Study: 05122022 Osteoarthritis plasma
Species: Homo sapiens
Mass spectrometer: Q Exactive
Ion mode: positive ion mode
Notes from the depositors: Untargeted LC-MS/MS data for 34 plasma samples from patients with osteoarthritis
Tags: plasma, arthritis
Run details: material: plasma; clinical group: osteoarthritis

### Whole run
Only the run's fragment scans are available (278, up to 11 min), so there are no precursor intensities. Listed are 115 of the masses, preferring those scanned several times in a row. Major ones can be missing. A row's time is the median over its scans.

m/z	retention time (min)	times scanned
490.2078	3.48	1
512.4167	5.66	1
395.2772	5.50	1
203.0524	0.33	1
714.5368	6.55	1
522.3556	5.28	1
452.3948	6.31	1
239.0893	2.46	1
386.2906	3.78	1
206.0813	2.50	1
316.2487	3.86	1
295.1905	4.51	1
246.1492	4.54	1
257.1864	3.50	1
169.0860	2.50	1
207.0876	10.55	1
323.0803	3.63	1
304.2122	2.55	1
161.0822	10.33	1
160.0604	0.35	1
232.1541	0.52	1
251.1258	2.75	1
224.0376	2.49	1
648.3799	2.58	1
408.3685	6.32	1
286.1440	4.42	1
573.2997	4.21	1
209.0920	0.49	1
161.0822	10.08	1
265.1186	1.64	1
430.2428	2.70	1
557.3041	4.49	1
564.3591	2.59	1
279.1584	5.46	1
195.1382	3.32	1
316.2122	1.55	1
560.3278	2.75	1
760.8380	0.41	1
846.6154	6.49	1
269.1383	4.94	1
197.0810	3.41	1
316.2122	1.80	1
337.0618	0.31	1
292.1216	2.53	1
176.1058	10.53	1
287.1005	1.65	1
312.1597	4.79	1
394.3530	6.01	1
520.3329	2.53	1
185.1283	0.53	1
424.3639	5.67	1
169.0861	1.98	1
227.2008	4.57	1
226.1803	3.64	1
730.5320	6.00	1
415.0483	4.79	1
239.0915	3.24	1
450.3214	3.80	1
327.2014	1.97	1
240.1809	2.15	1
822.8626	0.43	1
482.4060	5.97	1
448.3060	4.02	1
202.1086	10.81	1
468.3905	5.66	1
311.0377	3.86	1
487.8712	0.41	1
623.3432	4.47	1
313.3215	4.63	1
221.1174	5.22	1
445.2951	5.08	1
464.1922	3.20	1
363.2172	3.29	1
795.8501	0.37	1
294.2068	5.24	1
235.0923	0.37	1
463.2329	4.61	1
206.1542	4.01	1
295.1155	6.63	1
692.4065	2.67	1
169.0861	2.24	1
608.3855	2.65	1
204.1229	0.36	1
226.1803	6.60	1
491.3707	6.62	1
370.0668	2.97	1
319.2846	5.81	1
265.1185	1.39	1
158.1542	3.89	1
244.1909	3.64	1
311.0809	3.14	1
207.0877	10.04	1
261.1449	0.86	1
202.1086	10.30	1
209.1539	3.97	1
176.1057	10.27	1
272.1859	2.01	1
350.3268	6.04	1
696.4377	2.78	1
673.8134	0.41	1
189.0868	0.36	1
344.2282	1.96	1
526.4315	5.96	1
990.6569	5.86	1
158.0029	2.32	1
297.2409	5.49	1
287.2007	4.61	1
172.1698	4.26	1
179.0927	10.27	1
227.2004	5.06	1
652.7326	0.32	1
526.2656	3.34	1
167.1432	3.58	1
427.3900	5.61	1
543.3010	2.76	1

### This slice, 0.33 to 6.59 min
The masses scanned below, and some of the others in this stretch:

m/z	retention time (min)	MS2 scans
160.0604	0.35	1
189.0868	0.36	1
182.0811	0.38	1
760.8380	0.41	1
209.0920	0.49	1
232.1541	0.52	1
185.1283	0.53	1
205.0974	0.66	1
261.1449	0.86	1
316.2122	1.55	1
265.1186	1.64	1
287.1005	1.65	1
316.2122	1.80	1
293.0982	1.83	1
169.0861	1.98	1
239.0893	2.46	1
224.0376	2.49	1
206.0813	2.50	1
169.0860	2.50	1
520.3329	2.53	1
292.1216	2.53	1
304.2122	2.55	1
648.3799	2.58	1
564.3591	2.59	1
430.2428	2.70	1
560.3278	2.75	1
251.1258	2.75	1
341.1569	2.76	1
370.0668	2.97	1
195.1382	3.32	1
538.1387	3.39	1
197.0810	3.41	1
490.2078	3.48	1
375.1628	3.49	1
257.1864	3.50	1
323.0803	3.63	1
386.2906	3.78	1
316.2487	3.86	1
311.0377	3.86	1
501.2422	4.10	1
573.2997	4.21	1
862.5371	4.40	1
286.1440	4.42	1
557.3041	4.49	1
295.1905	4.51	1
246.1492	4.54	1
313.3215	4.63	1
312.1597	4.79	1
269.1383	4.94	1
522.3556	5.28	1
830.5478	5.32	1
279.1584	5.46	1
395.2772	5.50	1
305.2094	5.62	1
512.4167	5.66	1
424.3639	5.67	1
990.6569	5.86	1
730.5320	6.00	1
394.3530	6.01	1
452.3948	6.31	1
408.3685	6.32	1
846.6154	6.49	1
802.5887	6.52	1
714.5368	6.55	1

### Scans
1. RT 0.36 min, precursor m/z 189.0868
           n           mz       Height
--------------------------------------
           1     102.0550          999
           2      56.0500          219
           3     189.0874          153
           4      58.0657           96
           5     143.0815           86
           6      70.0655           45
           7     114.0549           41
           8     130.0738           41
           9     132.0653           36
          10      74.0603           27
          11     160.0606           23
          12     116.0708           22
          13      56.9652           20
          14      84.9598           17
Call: The ion is C7H13N2O4+. Confidence 1.00. Likely class: Carboxylic acids and derivatives. May be an in-source fragment.
Peaks:
- 56.0500: C3H6N+ (loss of C4H7NO4)
- 58.0657: C3H8N+ (loss of C4H5NO4)
- 70.0655: C4H8N+ (loss of C3H5NO4)
- 102.0550: C4H8NO2+ (loss of C3H5NO2)
- 114.0549: C5H8NO2+ (loss of C2H5NO2)
- 143.0815: C6H11N2O2+ (loss of CH2O2)
- 189.0874: precursor

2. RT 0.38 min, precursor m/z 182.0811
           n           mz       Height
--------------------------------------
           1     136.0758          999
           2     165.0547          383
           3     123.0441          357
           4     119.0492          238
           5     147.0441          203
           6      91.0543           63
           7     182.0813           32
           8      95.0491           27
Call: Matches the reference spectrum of Tyrosine. Formula C9H11NO3, ion [M+H]+, structure NC(Cc1ccc(O)cc1)C(=O)O.
Peaks:
- 91.0543: C7H7+ (loss of C2H5NO3)
- 95.0491: C6H7O+ (loss of C3H5NO2)
- 119.0492: C8H7O+ (loss of CH5NO2)
- 123.0441: C7H7O2+ (loss of C2H5NO)
- 136.0758: C8H10NO+ (loss of CH2O2)
- 147.0441: C9H7O2+ (loss of H2O + NH3)
- 165.0547: C9H9O3+ (loss of NH3)
- 182.0813: precursor

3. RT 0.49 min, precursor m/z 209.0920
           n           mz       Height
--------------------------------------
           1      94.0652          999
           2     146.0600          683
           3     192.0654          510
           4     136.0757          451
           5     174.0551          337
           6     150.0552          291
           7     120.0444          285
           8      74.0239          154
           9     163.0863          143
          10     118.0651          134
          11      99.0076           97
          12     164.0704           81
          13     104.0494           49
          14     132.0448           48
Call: Level 2: Kynurenine | C10H12N2O3 | [M+H]+ | Nc1ccccc1C(=O)CC(N)C(=O)O. Belongs to Organic oxygen compounds > Organooxygen compounds.
Peaks:
- 74.0239: C2H4NO2+ (loss of C8H9NO)
- 94.0652: C6H8N+ (piece *c1ccccc1N)
- 99.0076: C4H3O3+ (loss of C6H10N2)
- 104.0494: C7H6N+ (loss of C3H7NO3)
- 118.0651: C8H8N+ (loss of C2H5NO3)
- 120.0444: C7H6NO+ (piece *C(=O)c1ccccc1N)
- 132.0448: C8H6NO+ (loss of C2H7NO2)
- 136.0757: C8H10NO+ (piece *CC(=O)c1ccccc1N)
- 146.0600: C9H8NO+ (loss of CH5NO2)
- 150.0552: C8H8NO2+ (loss of C2H5NO)
- 163.0863: C9H11N2O+ (loss of CH2O2)
- 164.0704: C9H10NO2+ (loss of CH3NO)
- 174.0551: C10H8NO2+ (loss of H2O + NH3)
- 192.0654: C10H10NO3+ (loss of NH3)

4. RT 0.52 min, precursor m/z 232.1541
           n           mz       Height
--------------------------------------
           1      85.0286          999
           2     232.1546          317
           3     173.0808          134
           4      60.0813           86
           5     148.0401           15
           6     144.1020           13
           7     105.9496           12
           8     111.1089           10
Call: [M+H]+ of CAR 4:0, C11H21NO4 (rule-based lipid annotation).
Peaks:
- 60.0813: C3H10N+ (loss of C8H12O4)
- 85.0286: C4H5O2+ (loss of C7H17NO2)
- 173.0808: C8H13O4+ (loss of C3H9N)
- 232.1546: precursor

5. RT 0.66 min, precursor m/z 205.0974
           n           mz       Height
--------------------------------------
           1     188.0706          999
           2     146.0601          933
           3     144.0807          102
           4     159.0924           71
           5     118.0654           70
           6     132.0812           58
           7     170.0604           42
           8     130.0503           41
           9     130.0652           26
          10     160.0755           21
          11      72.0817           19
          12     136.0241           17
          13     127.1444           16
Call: Putatively Tryptophan (C11H12N2O2, [M+H]+): c1ccc2[nH]cc(CC(N)C(=O)O)c2c1 Alternative with the same formula: O=C(O)CNCc1c[nH]c2ccccc12.
Peaks:
- 118.0654: C8H8N+ (loss of C3H5NO2)
- 130.0652: C9H8N+ (loss of C2H5NO2)
- 132.0812: C9H10N+ (loss of C2H3NO2)
- 144.0807: C10H10N+ (loss of CH3NO2)
- 146.0601: C9H8NO+ (loss of C2H5NO)
- 159.0924: C10H11N2+ (loss of CH2O2)
- 160.0755: C10H10NO+ (loss of CH3NO)
- 170.0604: C11H8NO+ (loss of H2O + NH3)
- 188.0706: C11H10NO2+ (loss of NH3)

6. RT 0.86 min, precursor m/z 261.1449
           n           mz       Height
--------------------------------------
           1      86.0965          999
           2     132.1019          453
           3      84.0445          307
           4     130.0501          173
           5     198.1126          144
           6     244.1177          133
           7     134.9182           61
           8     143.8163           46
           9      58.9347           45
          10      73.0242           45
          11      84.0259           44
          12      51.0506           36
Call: [M+H]+ of gamma-Glutamylleucine (C11H20N2O5); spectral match. CC(C)CC(NC(=O)CCC(N)C(=O)O)C(=O)O Regioisomers cannot be ruled out by MS2. (Organic acids and derivatives / Carboxylic acids and derivatives).
Peaks:
- 84.0445: C4H6NO+ (loss of C7H15NO4)
- 86.0965: C5H12N+ (loss of C6H9NO5)
- 130.0501: C5H8NO3+ (loss of C6H13NO2)
- 132.1019: C6H14NO2+ (loss of C5H7NO3)
- 198.1126: C10H16NO3+ (loss of CH5NO2)
- 244.1177: C11H18NO5+ (loss of NH3)

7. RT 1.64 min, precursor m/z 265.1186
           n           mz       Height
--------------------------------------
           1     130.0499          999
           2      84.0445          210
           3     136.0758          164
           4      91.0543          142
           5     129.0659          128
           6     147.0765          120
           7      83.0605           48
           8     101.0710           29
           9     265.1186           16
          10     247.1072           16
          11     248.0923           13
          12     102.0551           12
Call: Phenylacetylglutamine, C13H16N2O4, [M+H]+, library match (level 2). SMILES C(CCC(=N)O)(N=C(O)Cc1ccccc1)C(=O)O.
Peaks:
- 83.0605: C4H7N2+ (loss of C9H10O4)
- 84.0445: C4H6NO+ (loss of C9H11NO3)
- 91.0543: C7H7+ benzyl/tropylium
- 101.0710: C4H9N2O+ (loss of C9H8O3)
- 102.0551: C4H8NO2+ (loss of C9H9NO2)
- 129.0659: C5H9N2O2+ (loss of C8H8O2)
- 130.0499: C5H8NO3+ (piece *C(CCC(=N)O)C(=O)O)
- 136.0758: C8H10NO+ (piece *N=C(O)Cc1ccccc1)
- 147.0765: C5H11N2O3+ (loss of C8H6O)
- 247.1072: C13H15N2O3+ (loss of H2O)
- 248.0923: C13H14NO4+ (loss of NH3)
- 265.1186: precursor

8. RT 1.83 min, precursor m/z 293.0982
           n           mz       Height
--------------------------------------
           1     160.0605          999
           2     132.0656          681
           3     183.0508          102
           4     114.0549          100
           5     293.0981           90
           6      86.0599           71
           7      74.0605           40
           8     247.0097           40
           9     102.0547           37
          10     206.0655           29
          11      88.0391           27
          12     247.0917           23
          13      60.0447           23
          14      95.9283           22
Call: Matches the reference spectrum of EDTA. Formula C10H16N2O8, ion [M+H]+, structure O=C(O)CN(CCN(CC(=O)O)CC(=O)O)CC(=O)O. (Organic acids and derivatives / Carboxylic acids and derivatives).
Peaks:
- 60.0447: C2H6NO+
- 74.0605: C3H8NO+
- 86.0599: C4H8NO+
- 88.0391: C3H6NO2+
- 102.0547: C4H8NO2+ (loss of C6H9NO6)
- 114.0549: C5H8NO2+ (loss of C5H9NO6)
- 132.0656: C5H10NO3+ (loss of C5H7NO5)
- 160.0605: C6H10NO4+ (piece *CCN(CC(=O)O)CC(=O)O)
- 247.0917: C9H15N2O6+ (loss of CH2O2)
- 293.0981: precursor

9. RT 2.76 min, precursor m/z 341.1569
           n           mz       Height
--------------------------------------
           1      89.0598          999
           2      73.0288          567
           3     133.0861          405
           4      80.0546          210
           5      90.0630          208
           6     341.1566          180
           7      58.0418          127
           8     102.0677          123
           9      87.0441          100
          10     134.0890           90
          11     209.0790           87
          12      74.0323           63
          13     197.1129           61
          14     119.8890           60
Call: By mass alone: 133.0861 C6H13O3+, 89.0598 C4H9O2+, 87.0441 C4H7O2+, 73.0288 C3H5O2+. Often a marker: 133.0861 (polyethylene glycol unit), 89.0598 (polyethylene glycol unit); isomers are possible. Formula candidates: C15H26NaO7+, score 0.08.

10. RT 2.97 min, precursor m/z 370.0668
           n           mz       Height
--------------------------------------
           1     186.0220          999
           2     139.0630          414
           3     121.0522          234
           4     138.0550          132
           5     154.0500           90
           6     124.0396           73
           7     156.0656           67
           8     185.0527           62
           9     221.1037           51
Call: Tentatively COc1c(CS(=O)c2nc3ccc(OC(F)F)cc3[nH]2)[nH]ccc1=O (C15H13F2N3O4S, [M+H]+). Confidence 0.62. Likely class: Benzimidazoles.
Structure candidates for C15H13F2N3O4S [M+H]+, most likely first:
- COc1c(CS(=O)c2nc3ccc(OC(F)F)cc3[nH]2)[nH]ccc1=O (0.62)
- COc1ccnc(CS(=O)c2nc3ccc(OC(F)F)cc3[nH]2)c1O (in silico) (0.04)
- none of these (0.34)
Peaks:
- 121.0522: C7H7NO+•
- 138.0550: C7H8NO2+
- 185.0527: C8H7F2N2O+ (loss of C7H7NO3S)
- 186.0220: C7H8NO3S+ (loss of C8H6F2N2O)

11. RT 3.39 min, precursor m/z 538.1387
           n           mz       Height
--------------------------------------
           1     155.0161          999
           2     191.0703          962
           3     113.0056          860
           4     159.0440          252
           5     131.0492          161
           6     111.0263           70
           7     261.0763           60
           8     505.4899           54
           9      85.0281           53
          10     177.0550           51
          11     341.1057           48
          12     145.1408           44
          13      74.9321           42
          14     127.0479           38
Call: By mass alone: 85.0281 C4H5O2+. Formula candidates: C24H28NO11S+, score 0.22.

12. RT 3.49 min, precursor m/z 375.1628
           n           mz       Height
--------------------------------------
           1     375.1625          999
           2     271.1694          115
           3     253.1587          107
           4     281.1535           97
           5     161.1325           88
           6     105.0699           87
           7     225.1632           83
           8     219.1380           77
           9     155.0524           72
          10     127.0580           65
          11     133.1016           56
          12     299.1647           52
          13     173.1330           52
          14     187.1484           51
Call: Tentatively 9-mercapto-11,17-dioxoandrosta-3,5-dien-3-yl acetate, CC(=O)OC1=CC2=CCC3C4CCC(=O)C4(C)CC(=O)C3(S)C2(C)CC1 (C21H26O4S, [M+H]+). Confidence 0.57.
Peaks:
- 105.0699: C8H9+
- 127.0580: C7H11S+
- 133.1016: C10H13+
- 155.0524: C8H11OS+
- 161.1325: C12H17+
- 173.1330: C13H17+
- 187.1484: C14H19+ (loss of C7H8O4S)
- 219.1380: C14H19O2+ (loss of C7H8O2S)
- 225.1632: C17H21+ (loss of C4H6O4S)
- 253.1587: C18H21O+ (loss of C3H6O3S)
- 271.1694: C18H23O2+ (loss of C3H4O2S)
- 281.1535: C19H21O2+ (loss of C2H6O2S)
- 299.1647: C19H23O3+ (loss of C2H4OS)
- 375.1625: precursor

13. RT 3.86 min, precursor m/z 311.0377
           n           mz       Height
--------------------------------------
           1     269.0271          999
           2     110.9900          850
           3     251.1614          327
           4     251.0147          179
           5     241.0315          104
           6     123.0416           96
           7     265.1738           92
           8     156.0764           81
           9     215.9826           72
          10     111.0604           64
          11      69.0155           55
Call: Losses from the precursor: C2H2O to 269.0271. By mass alone: 156.0764 C6H10N3O2+.

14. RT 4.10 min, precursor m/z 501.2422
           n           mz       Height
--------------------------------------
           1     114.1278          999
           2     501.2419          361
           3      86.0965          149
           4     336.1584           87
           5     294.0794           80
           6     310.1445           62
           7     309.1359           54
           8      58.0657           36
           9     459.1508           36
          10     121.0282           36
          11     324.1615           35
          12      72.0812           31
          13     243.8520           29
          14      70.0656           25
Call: [M+H]+ of C27H36N2O5S, probably CCCCNCCCOc1ccc(C(=O)c2c(CCCC)oc3ccc(NS(C)(=O)=O)cc23)cc1. Confidence 0.73.
Structure candidates for C27H36N2O5S [M+H]+, most likely first:
- CCCCNCCCOc1ccc(C(=O)c2c(CCCC)oc3ccc(NS(C)(=O)=O)cc23)cc1 (0.73)
- none of these (0.27)
Peaks:
- 86.0965: C5H12N+ (piece *CNCCCC)
- 114.1278: C7H16N+ (piece *CCCNCCCC)
- 294.0794: C14H16NO4S+ (piece *C(=O)c1c(CCCC)oc2ccc(NS(C)(=O)=O)cc12)
- 310.1445: C19H20NO3+ (loss of C8H17NO2S)
- 501.2419: precursor

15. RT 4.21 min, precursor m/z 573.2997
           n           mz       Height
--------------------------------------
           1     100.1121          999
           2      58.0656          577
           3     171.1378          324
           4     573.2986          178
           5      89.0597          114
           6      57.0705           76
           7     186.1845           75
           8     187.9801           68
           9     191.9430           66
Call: By mass alone: 171.1378 C10H19O2+, 100.1121 C6H14N+, 89.0597 C4H9O2+, 58.0656 C3H8N+.

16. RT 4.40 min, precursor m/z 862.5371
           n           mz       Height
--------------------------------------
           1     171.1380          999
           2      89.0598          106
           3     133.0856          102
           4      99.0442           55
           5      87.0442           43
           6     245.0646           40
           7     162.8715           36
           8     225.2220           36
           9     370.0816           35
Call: By mass alone: 171.1380 C10H19O2+, 133.0856 C6H13O3+, 99.0442 C5H7O2+, 89.0598 C4H9O2+.

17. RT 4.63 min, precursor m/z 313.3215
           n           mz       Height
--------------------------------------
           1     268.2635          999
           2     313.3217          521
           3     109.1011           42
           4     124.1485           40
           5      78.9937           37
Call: Likely formula C19H40N2O ([M+H]+, ion C19H41N2O+). Confidence 0.90.
Structure candidates for C19H40N2O [M+H]+, most likely first:
- N-[3-(dimethylamino)propyl]tetradecanamide, CCCCCCCCCCCCCC(=O)NCCCN(C)C (0.40)
- N-[2-(dimethylamino)ethyl]pentadecanamide, CCCCCCCCCCCCCCC(=O)NCCN(C)C (0.16)
- N-[2-(dimethylamino)ethyl]-N-methyltetradecanamide, CCCCCCCCCCCCCC(=O)N(C)CCN(C)C (0.07)
- N-[3-(dimethylamino)propyl]-2-hexyloctanamide, CCCCCCC(CCCCCC)C(=O)NCCCN(C)C (0.06)
- none of these (0.31)
Peaks:
- 109.1011: C8H13+
- 268.2635: C17H34NO+ (loss of C2H7N)
- 313.3217: precursor

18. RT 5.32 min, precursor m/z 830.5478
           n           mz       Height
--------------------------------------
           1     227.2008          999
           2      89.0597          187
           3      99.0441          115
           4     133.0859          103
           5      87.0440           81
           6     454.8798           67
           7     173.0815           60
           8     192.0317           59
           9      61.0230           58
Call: Tentative composition C40H80NO16+. Confidence 0.65.
Peaks:
- 87.0440: C4H7O2+
- 89.0597: C4H9O2+
- 99.0441: C5H7O2+
- 133.0859: C6H13O3+
- 173.0815: C8H13O4+
- 227.2008: C14H27O2+

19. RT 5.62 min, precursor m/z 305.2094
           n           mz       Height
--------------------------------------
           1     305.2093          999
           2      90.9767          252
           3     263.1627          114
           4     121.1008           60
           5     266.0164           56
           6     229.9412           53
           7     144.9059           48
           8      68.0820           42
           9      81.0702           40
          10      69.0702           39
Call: Losses from the precursor: C3H6 to 263.1627. By mass alone: 121.1008 C9H13+, 81.0702 C6H9+, 69.0702 C5H9+.

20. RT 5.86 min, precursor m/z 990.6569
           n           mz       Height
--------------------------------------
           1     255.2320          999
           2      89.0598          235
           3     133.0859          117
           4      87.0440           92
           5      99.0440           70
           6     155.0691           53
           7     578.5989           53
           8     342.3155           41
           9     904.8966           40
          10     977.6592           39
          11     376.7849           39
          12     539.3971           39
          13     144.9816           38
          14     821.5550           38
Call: By mass alone: 133.0859 C6H13O3+, 99.0440 C5H7O2+, 89.0598 C4H9O2+, 87.0440 C4H7O2+. Often a marker: 89.0598 (polyethylene glycol unit); isomers are possible.

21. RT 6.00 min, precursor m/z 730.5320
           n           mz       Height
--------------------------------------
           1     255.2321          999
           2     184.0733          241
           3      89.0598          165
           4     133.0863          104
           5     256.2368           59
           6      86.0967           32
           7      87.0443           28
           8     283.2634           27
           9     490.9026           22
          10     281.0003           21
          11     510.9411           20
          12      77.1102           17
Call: Likely CCCCCCCCCCCCCC(=O)OCCOCCOCCOCCOCCOCCOCCOCCOCCOCCOCCO or a close isomer (C36H72O13, [M+NH4]+). Confidence 0.72. Likely class: Fatty Acyls.
Peaks:
- 89.0598: C4H9O2+
- 133.0863: C6H13O3+
- 255.2321: C16H31O2+

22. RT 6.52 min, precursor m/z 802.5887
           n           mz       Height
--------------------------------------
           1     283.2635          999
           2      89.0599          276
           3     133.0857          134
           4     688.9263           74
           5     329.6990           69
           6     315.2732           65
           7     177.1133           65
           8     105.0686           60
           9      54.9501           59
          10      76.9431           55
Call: Likely CCCCCCCCCCCCCCCC(=O)OCCOCCOCCOCCOCCOCCOCCOCCOCCOCCOCCOCCO or a close isomer (C40H80O14, [M+NH4]+). Confidence 0.70.
Peaks:
- 89.0599: C4H9O2+
- 133.0857: C6H13O3+
- 283.2635: C18H35O2+

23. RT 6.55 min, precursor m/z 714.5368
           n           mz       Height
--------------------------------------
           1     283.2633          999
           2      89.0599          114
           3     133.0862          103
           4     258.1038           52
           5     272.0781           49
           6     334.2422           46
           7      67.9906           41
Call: Likely CCCCCCCCCCCCCCCC(=O)OCCOCCOCCOCCOCCOCCOCCOCCOCCOCCO or a close isomer (C36H72O12, [M+NH4]+). Confidence 0.71. Likely class: Fatty Acyls.
Peaks:
- 89.0599: C4H9O2+
- 133.0862: C6H13O3+
- 283.2633: C18H35O2+

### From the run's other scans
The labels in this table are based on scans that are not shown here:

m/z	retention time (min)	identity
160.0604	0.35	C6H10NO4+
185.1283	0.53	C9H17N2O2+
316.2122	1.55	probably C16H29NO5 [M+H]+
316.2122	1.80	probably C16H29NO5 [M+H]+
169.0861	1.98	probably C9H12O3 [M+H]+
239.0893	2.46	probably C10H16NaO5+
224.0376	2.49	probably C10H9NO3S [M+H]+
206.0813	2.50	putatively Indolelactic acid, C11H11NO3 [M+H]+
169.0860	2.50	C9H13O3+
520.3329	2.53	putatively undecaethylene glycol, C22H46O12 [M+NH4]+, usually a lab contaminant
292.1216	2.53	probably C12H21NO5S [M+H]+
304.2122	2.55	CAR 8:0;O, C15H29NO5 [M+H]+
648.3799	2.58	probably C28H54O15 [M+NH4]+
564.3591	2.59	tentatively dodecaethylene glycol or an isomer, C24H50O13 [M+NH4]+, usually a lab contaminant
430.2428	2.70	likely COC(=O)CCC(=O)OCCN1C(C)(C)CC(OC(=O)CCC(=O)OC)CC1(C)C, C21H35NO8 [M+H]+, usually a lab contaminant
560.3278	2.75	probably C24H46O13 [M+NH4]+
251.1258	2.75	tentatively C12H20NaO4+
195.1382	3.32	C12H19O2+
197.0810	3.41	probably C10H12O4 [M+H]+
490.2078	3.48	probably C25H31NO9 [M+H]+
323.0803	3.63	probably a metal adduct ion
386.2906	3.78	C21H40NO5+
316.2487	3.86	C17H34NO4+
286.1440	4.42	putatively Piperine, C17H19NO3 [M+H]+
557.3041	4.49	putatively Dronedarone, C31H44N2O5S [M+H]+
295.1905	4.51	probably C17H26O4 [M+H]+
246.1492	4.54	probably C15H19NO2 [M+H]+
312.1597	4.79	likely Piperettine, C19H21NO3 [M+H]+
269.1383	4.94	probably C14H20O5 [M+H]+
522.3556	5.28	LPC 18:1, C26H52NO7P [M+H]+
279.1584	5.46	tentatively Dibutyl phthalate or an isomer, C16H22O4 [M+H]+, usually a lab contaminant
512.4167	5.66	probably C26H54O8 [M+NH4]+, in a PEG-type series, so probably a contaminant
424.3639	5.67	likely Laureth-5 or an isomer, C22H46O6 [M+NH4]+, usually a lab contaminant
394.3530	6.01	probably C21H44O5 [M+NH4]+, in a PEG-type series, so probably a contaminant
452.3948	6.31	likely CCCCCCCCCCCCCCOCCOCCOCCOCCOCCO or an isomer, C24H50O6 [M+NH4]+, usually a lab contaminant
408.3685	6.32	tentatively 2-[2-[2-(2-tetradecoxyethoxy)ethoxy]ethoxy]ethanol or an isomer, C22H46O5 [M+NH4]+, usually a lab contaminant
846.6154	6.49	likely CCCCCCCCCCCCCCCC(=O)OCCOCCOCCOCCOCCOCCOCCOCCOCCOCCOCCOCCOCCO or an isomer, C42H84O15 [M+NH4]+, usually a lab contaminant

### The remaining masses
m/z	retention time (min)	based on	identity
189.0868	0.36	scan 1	C7H13N2O4+
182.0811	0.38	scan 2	putatively Tyrosine, C9H11NO3 [M+H]+
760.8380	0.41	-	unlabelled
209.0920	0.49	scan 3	putatively Kynurenine, C10H12N2O3 [M+H]+
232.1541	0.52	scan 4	CAR 4:0, C11H21NO4 [M+H]+
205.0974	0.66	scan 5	putatively Tryptophan or an isomer, C11H12N2O2 [M+H]+
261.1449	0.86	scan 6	putatively gamma-Glutamylleucine or an isomer, C11H20N2O5 [M+H]+
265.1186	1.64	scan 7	putatively Phenylacetylglutamine, C13H16N2O4 [M+H]+
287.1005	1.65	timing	probably [M+Na]+ of the molecule that gives 265.1186 (putatively Phenylacetylglutamine)
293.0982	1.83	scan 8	putatively EDTA, C10H16N2O8 [M+H]+, usually a lab contaminant
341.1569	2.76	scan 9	unlabelled
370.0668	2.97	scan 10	tentatively COc1c(CS(=O)c2nc3ccc(OC(F)F)cc3[nH]2)[nH]ccc1=O, C15H13F2N3O4S [M+H]+
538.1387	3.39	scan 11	unlabelled
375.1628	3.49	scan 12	tentatively 9-mercapto-11,17-dioxoandrosta-3,5-dien-3-yl acetate, C21H26O4S [M+H]+
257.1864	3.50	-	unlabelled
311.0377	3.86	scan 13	unlabelled
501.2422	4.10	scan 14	likely CCCCNCCCOc1ccc(C(=O)c2c(CCCC)oc3ccc(NS(C)(=O)=O)cc23)cc1, C27H36N2O5S [M+H]+
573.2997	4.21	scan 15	unlabelled
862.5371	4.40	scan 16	unlabelled
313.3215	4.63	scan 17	probably C19H40N2O [M+H]+
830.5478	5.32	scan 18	tentatively C40H80NO16+
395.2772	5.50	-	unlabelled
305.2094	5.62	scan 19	unlabelled
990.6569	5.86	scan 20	unlabelled
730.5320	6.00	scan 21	likely CCCCCCCCCCCCCC(=O)OCCOCCOCCOCCOCCOCCOCCOCCOCCOCCOCCO or an isomer, C36H72O13 [M+NH4]+, usually a lab contaminant
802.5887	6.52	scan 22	likely CCCCCCCCCCCCCCCC(=O)OCCOCCOCCOCCOCCOCCOCCOCCOCCOCCOCCOCCO or an isomer, C40H80O14 [M+NH4]+, usually a lab contaminant
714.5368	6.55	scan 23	likely CCCCCCCCCCCCCCCC(=O)OCCOCCOCCOCCOCCOCCOCCOCCOCCOCCO or an isomer, C36H72O12 [M+NH4]+, usually a lab contaminant

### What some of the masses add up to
- At 1.64 min, 2 masses probably come from one molecule, putatively Phenylacetylglutamine (C13H16N2O4): 265.1186 [M+H]+ and 287.1005 [M+Na]+.